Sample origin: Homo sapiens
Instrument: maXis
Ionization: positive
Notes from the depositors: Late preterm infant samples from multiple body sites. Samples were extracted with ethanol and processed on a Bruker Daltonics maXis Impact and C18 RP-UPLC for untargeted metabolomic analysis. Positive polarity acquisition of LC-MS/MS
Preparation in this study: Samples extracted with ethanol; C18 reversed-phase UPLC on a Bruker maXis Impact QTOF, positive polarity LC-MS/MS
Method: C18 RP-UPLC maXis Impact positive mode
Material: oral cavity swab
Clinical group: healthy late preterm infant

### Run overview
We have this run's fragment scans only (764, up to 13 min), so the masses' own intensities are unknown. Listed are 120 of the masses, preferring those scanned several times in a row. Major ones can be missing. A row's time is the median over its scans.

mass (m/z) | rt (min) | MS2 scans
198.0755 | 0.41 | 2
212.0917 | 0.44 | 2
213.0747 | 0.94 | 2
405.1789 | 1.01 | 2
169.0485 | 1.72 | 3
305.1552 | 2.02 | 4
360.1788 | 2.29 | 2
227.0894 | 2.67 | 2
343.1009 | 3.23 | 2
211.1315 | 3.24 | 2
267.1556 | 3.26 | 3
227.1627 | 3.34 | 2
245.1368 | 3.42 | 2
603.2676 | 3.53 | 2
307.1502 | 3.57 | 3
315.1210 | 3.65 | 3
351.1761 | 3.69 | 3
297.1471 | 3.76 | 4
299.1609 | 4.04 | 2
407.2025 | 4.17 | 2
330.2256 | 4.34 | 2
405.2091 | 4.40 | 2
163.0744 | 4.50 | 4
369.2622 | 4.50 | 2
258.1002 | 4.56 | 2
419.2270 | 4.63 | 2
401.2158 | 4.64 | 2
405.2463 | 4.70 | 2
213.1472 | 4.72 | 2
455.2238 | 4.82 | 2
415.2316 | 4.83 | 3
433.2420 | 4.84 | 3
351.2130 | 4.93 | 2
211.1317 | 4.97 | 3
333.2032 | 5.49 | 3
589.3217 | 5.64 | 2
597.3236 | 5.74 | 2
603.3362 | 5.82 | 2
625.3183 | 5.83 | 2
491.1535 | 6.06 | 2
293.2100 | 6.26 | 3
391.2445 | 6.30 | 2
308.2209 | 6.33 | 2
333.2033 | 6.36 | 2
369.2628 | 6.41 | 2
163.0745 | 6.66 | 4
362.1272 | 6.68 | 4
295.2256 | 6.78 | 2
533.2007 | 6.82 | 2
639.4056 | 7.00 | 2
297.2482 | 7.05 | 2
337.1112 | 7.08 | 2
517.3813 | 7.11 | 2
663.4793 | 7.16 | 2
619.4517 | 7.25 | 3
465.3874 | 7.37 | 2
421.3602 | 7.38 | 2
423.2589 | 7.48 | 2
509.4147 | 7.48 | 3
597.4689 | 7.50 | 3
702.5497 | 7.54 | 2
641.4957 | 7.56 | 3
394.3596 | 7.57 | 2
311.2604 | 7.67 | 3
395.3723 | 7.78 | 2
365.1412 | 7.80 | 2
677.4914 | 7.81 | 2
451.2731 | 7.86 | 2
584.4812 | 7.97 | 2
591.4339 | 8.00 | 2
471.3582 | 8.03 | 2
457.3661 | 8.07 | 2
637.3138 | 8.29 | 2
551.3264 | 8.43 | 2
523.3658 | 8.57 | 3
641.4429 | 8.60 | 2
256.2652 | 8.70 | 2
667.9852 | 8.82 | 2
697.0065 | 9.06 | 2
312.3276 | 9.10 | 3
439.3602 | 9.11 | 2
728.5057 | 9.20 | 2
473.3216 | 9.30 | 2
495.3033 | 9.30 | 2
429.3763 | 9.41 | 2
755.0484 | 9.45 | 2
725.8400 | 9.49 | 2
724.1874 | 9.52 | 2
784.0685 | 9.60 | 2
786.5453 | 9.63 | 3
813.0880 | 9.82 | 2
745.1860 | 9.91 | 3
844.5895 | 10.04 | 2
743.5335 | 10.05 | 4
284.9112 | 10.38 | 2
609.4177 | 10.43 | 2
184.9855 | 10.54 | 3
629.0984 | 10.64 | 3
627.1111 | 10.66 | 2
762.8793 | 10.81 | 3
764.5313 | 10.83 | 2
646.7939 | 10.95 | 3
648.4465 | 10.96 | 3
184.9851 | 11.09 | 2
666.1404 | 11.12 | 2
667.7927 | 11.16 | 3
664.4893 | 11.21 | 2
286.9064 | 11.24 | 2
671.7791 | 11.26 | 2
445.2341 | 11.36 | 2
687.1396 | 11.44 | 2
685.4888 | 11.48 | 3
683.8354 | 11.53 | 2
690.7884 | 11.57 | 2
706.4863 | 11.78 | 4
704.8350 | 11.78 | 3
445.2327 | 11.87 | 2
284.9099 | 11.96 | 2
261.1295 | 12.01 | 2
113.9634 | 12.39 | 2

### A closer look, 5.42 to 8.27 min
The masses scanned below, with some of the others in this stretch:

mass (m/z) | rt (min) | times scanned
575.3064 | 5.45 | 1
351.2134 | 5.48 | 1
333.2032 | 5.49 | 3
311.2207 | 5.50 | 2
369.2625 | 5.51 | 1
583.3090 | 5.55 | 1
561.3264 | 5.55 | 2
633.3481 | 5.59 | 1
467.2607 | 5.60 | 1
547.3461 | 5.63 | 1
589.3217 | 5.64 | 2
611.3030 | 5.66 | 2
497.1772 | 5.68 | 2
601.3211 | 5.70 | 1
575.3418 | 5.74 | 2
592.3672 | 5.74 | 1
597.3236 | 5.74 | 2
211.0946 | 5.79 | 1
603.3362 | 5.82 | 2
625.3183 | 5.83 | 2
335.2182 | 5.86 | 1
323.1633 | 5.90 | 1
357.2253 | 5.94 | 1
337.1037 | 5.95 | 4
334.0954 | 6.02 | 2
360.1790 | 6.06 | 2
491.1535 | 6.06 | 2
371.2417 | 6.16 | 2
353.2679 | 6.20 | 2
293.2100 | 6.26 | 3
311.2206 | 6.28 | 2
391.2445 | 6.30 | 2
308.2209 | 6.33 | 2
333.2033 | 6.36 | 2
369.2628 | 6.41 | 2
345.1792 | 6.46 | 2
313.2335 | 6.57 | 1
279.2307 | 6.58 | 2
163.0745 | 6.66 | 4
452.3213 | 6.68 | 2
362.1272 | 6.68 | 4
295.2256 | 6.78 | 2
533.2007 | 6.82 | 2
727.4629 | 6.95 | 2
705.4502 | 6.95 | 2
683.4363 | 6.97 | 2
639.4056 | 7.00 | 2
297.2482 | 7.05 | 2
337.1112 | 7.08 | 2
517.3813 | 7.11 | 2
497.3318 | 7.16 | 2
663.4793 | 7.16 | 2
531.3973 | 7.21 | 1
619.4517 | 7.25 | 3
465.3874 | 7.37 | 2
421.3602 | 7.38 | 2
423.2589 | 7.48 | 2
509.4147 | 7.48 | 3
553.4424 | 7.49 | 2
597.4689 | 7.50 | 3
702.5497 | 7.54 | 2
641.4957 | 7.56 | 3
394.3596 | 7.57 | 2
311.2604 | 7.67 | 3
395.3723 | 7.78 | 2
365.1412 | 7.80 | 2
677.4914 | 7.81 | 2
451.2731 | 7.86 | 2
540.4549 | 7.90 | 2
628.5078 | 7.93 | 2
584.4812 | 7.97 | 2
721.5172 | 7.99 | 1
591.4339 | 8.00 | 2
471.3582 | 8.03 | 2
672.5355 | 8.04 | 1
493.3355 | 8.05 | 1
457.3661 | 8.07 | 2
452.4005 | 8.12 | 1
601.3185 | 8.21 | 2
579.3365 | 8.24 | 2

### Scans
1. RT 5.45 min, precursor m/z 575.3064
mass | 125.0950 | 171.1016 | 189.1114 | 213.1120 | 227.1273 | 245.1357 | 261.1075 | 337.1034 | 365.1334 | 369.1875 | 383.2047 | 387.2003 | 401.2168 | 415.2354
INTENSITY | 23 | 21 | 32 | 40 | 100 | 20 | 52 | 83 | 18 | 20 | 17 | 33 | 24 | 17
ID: Ion formula probably C28H47O12+.

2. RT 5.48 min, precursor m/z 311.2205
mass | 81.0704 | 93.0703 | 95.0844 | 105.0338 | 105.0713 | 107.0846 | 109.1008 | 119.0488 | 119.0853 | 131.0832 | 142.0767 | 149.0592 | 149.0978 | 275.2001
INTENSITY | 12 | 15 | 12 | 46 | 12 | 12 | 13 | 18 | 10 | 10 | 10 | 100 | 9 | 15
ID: Neutral losses: 2 H2O to 275.2001. Ion formula C18H31O4+; adduct and structure open. This scan alone may not settle the call.

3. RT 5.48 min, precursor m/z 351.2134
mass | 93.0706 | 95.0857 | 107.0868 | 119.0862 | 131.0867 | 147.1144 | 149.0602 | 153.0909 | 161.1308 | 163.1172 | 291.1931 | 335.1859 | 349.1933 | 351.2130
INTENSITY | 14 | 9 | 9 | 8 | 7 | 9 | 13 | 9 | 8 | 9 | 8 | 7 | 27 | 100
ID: Neutral losses: C2H4O2 to 291.1931. C20H31O5+; most likely C20H30O5 as [M+H]+. No structure assigned. This scan alone may not settle the call.

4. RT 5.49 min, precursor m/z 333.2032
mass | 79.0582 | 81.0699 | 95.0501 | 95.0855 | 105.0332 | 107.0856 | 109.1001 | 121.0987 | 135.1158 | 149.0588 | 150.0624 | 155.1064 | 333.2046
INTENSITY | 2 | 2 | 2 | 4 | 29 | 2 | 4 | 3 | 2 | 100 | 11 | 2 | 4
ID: Ion formula probably C20H29O4+. This scan alone may not settle the call.

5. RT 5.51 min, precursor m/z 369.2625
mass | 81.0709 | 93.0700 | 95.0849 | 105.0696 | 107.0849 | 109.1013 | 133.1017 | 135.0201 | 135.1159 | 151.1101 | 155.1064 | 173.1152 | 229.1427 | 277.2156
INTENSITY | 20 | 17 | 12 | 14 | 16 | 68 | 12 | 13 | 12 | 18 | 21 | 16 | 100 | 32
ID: C21H37O5+; most likely C21H36O5 as [M+H]+. No structure assigned.

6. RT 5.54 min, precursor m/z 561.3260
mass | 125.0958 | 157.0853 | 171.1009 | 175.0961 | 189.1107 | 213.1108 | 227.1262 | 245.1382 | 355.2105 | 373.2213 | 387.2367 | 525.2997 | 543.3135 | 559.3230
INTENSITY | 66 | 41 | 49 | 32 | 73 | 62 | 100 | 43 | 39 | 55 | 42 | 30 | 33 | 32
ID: Neutral losses: H2O to 543.3135, 2 H2O to 525.2997. Ion formula probably C28H49O11+.

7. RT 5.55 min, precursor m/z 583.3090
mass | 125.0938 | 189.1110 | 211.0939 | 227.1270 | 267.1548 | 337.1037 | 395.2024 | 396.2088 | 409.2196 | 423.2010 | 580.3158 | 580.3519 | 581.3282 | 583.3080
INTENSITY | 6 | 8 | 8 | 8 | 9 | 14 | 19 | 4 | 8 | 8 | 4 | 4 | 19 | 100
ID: C28H48NaO11+; most likely C28H48O11 as [M+Na]+. No structure assigned.

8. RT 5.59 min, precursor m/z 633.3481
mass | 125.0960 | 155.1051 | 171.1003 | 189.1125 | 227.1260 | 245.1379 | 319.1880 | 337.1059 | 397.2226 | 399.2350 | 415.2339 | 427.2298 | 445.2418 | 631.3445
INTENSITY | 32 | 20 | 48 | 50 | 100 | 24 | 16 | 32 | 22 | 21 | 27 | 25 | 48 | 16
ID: Assigned product ions: 227.1260 C12H19O4+, 189.1125 C9H17O4+, 171.1003 C9H15O3+. Ion formula probably C31H53O13+.

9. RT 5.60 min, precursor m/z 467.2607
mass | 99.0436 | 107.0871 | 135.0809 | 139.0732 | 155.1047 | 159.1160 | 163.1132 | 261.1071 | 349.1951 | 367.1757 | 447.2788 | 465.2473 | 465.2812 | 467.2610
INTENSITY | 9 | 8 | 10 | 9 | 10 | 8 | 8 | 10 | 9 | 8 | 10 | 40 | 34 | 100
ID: Unknown.

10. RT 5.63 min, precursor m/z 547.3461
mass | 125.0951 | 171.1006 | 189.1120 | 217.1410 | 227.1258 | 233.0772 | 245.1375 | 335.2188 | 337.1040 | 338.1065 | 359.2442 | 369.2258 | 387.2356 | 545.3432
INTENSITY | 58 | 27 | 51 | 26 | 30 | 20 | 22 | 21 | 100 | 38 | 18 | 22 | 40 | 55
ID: C28H51O10+; most likely C28H50O10 as [M+H]+. No structure assigned. This scan alone may not settle the call.

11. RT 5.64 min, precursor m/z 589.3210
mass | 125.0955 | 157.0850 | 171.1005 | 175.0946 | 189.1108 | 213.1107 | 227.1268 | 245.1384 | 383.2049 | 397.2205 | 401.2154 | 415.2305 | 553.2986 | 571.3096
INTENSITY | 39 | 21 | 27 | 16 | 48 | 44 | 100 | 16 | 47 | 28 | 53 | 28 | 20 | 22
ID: Neutral losses: H2O to 571.3096, 2 H2O to 553.2986. Peaks explained: 401.2154 C20H33O8+, 383.2049 C20H31O7+, 227.1268 C12H19O4+, 189.1108 C9H17O4+. Ion formula probably C29H49O12+.

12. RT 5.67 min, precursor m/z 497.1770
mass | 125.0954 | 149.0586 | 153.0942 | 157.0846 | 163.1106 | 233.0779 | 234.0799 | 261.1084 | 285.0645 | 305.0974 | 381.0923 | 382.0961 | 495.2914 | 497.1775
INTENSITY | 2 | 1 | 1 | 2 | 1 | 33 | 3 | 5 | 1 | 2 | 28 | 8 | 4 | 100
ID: Peaks explained: 381.0923 C19H18NaO7+, 125.0954 C8H13O+. C25H30NaO9+; most likely C25H30O9 as [M+Na]+. No structure assigned. Likely class: Benzene and substituted derivatives.

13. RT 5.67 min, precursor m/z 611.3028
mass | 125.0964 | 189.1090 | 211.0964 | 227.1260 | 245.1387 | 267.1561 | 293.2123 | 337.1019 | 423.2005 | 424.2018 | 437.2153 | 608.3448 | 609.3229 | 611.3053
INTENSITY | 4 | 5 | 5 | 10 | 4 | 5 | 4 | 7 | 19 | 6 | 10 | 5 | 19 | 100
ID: Ion formula C29H48NaO12+; adduct and structure open. Likely class: Glycerolipids. This scan alone may not settle the call.

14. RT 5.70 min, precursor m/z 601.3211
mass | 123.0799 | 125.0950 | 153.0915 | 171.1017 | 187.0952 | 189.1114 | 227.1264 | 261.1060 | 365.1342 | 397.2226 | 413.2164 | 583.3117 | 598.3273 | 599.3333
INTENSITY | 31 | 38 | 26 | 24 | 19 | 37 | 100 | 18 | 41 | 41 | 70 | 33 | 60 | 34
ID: Neutral losses: H2O to 583.3117. C30H49O12+; most likely C30H48O12 as [M+H]+. No structure assigned. This scan alone may not settle the call.

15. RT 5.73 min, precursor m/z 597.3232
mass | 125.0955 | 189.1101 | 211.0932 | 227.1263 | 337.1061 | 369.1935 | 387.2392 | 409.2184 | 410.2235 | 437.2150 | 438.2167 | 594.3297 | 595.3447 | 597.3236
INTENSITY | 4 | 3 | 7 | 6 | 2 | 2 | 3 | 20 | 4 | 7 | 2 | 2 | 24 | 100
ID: Peaks explained: 437.2150 C21H34NaO8+, 189.1101 C9H17O4+, 125.0955 C8H13O+. Ion formula C29H50NaO11+; adduct and structure open. Likely class: Glycerolipids.

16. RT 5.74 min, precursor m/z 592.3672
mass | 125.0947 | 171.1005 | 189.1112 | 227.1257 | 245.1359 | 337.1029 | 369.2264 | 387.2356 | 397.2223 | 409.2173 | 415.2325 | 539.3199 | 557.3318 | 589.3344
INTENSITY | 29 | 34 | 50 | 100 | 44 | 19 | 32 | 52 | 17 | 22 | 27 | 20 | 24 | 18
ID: Ion formula probably C29H54NO11+. Another ion of the same compound would help confirm this.

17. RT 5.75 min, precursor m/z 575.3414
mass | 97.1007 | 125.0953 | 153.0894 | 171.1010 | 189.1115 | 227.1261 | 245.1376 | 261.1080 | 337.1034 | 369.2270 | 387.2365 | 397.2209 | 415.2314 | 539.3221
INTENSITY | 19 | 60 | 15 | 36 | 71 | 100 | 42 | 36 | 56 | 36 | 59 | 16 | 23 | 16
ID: Ion formula probably C29H51O11+.

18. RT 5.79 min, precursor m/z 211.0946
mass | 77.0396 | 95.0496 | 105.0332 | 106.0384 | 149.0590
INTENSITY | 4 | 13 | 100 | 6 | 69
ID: Likely 2-(2-Hydroxyethoxy)ethyl benzoate, O=C(OCCOCCO)c1ccccc1 (C11H14O4, [M+H]+). Likely class: Benzene and substituted derivatives.
Chance of each structure for C11H14O4 [M+H]+: 2-(2-Hydroxyethoxy)ethyl benzoate, O=C(OCCOCCO)c1ccccc1, p=0.75; not listed, p=0.25

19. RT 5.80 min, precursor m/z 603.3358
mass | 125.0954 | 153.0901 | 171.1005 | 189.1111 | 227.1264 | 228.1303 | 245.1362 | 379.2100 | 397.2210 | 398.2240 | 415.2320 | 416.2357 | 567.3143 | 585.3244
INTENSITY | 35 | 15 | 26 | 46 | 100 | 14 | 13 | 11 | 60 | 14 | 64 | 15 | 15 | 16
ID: Neutral losses: H2O to 585.3244, 2 H2O to 567.3143. Ion formula probably C30H51O12+.

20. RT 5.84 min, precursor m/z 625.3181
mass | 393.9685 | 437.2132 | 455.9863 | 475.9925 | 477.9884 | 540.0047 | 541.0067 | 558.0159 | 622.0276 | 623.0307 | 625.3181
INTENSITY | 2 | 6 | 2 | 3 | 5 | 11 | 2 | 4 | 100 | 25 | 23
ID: Ion formula probably C30H50NaO12+. This scan alone may not settle the call. Much of the strong signal is not assigned to this ion.

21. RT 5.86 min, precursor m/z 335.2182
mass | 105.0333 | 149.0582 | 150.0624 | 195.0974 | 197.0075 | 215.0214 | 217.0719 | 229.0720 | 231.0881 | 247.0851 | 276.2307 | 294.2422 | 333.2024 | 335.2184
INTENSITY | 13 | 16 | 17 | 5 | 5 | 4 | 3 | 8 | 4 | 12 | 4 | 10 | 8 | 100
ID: Ion formula probably C18H32NaO4+. Another ion of the same compound would help confirm this.

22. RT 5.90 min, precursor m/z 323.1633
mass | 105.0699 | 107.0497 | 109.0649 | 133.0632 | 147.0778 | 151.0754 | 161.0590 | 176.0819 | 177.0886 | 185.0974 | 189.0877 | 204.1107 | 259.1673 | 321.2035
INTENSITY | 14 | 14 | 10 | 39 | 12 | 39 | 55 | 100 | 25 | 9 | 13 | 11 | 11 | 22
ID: Ion formula C21H23O3+; adduct and structure open. This scan alone may not settle the call.

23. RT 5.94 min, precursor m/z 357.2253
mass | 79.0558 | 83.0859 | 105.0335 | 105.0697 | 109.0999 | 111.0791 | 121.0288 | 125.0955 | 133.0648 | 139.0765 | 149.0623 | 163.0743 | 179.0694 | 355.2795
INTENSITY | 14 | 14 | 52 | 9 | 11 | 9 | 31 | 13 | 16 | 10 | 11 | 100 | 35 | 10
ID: Fragments with one fitting formula: 83.0859 C6H11+.

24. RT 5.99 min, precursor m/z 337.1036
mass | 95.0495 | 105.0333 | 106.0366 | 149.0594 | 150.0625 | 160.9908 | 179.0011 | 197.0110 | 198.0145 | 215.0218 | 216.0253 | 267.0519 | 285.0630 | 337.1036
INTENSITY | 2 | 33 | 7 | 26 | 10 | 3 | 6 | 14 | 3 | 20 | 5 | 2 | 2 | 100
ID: Peaks explained: 149.0594 C9H9O2+, 105.0333 C7H5O+. Likely Diethylene glycol dibenzoate, O=C(OCCOCCOC(=O)c1ccccc1)c1ccccc1 (C18H18O5, [M+Na]+). Likely class: Benzene and substituted derivatives.
Chance of each structure for C18H18O5 [M+Na]+: Diethylene glycol dibenzoate, O=C(OCCOCCOC(=O)c1ccccc1)c1ccccc1, p=0.88; not listed, p=0.12

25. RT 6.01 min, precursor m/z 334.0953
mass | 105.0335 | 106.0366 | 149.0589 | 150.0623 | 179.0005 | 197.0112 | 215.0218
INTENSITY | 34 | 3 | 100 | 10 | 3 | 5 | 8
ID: Tentative formulas, best first: C15H17N3O4P+ 0.11.

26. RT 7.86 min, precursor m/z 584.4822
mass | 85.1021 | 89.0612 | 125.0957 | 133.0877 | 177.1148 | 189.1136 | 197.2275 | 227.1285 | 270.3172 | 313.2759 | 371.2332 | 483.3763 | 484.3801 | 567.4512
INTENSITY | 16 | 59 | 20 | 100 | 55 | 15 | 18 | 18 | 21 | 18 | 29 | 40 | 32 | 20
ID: Neutral losses: NH3 to 567.4512. Fragments with one fitting formula: 85.1021 C6H13+.

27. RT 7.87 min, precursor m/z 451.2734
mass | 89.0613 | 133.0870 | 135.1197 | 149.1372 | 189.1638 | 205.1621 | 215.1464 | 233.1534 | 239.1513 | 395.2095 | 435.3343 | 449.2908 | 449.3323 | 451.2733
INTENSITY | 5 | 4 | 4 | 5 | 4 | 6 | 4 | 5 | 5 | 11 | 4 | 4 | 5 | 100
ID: Neutral losses: C4H8 to 395.2095. Fragments with one fitting formula: 149.1372 C5H17N4O+.

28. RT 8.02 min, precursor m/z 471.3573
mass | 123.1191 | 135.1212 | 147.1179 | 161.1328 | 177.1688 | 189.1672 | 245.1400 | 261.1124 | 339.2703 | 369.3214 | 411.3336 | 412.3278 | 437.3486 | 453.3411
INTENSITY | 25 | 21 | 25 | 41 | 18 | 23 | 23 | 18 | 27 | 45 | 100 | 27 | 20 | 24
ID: Neutral losses: H2O to 453.3411, C2H4O2 to 411.3336. Ion formula probably C29H47N2O3+. This scan alone may not settle the call.

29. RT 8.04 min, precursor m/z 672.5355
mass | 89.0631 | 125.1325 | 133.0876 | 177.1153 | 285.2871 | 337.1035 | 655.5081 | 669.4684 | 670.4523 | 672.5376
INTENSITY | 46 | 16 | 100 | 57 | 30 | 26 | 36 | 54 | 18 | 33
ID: Neutral losses: NH3 to 655.5081. Ion formula probably C38H74NO8+. This scan alone may not settle the call.

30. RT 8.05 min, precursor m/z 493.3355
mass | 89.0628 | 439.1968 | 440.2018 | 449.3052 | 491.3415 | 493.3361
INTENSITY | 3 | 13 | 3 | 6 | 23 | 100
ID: Ion formula probably C29H46N2NaO3+. Another ion of the same compound would help confirm this.

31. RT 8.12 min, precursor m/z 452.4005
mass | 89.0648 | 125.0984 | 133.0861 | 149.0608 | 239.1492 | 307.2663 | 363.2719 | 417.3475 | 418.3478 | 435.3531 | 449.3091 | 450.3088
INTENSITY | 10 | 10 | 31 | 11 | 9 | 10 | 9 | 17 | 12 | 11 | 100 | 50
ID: Ion formula probably C24H54NO6+. This scan alone may not settle the call. Much of the strong signal is not assigned to this ion.

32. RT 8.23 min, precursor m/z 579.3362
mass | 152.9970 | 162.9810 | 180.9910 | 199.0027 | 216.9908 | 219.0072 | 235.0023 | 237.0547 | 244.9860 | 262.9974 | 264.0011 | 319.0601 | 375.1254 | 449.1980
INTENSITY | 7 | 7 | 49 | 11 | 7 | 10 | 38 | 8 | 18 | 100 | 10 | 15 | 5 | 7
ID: Ion formula probably C28H52O10P+. This scan alone may not settle the call.

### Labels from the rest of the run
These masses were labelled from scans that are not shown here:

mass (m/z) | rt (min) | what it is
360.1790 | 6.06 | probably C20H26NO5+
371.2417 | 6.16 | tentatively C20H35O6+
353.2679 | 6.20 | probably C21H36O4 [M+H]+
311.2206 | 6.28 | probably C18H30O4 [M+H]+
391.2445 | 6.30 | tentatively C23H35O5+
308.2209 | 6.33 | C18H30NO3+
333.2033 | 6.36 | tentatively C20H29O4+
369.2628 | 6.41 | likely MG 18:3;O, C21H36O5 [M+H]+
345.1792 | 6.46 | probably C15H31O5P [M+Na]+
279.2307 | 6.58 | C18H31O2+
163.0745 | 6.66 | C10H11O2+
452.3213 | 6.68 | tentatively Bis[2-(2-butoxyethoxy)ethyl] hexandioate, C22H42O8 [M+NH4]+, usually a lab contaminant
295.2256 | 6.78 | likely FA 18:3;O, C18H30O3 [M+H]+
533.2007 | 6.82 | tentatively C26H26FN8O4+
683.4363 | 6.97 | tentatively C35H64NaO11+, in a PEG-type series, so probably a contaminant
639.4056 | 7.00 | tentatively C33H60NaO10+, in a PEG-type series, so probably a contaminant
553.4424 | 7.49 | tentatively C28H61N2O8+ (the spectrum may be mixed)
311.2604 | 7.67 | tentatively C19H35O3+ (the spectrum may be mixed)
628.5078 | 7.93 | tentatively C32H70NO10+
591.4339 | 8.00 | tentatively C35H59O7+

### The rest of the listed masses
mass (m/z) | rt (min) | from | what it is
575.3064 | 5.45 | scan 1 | tentatively C28H47O12+
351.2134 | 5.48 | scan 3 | probably C20H30O5 [M+H]+
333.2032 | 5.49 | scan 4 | tentatively C20H29O4+
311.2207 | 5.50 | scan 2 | probably C18H31O4+
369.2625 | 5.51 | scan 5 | probably C21H36O5 [M+H]+
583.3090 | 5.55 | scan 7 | probably C28H48O11 [M+Na]+
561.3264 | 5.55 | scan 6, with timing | probably [M+H]+ of the molecule that gives 583.3090 (C28H48O11)
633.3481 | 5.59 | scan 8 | tentatively C31H53O13+
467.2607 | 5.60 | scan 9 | unknown
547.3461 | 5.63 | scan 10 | probably C28H50O10 [M+H]+
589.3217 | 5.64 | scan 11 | tentatively C29H49O12+
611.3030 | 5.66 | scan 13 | probably C29H48NaO12+
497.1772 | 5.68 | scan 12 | probably C25H30O9 [M+Na]+
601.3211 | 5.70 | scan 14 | probably C30H48O12 [M+H]+
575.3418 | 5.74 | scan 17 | tentatively C29H51O11+
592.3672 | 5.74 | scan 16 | tentatively C29H54NO11+
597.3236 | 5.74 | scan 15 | C29H50NaO11+
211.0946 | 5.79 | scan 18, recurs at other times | likely 2-(2-Hydroxyethoxy)ethyl benzoate, C11H14O4 [M+H]+, usually a lab contaminant (perhaps background, or a peak's tail)
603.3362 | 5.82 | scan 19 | tentatively C30H51O12+
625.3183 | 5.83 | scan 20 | tentatively C30H50NaO12+ (the spectrum may be mixed)
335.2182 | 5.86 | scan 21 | tentatively C18H32NaO4+
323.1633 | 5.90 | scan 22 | probably C21H23O3+
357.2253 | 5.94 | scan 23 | unknown
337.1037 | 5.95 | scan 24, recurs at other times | likely Diethylene glycol dibenzoate, C18H18O5 [M+Na]+, usually a lab contaminant (perhaps background, or a peak's tail)
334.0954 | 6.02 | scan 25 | unknown
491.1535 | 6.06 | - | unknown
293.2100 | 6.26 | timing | probably [M+H-H2O]+ of the molecule that gives 311.2206 (C18H30O4)
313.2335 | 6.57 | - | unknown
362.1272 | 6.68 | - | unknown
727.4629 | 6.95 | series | probably an ethoxylated polymer, in a series with steps of C2H4O
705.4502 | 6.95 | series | probably an ethoxylated polymer, in a series with steps of C2H4O
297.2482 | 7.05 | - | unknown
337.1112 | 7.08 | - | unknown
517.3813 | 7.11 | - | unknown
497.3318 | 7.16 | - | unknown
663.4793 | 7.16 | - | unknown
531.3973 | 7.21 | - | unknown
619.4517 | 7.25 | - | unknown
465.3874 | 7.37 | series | probably an ethoxylated polymer, in a series with steps of C2H4O
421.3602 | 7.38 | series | probably an ethoxylated polymer, in a series with steps of C2H4O
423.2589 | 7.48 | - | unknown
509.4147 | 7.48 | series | probably an ethoxylated polymer, in a series with steps of C2H4O
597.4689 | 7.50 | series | probably an ethoxylated polymer, in a series with steps of C2H4O
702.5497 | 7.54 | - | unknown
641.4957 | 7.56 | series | probably an ethoxylated polymer, in a series with steps of C2H4O
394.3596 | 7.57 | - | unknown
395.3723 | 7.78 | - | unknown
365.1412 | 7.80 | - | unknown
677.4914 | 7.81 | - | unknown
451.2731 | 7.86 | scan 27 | unknown
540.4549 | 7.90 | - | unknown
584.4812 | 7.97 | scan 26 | unknown
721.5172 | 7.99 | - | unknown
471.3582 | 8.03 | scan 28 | tentatively C29H47N2O3+
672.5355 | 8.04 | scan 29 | tentatively C38H74NO8+
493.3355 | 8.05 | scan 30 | tentatively C29H46N2NaO3+
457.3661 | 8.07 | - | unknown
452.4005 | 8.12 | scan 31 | tentatively C24H54NO6+ (the spectrum may be mixed)
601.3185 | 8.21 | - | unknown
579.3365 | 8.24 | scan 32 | tentatively C28H52O10P+

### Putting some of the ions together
- At 5.55 min, 2 masses probably come from one molecule, C28H48O11: 583.3090 [M+Na]+ and 561.3264 [M+H]+.
- At 6.28 min, 2 masses probably come from one molecule, C18H30O4: 311.2206 [M+H]+ and 293.2100 [M+H-H2O]+.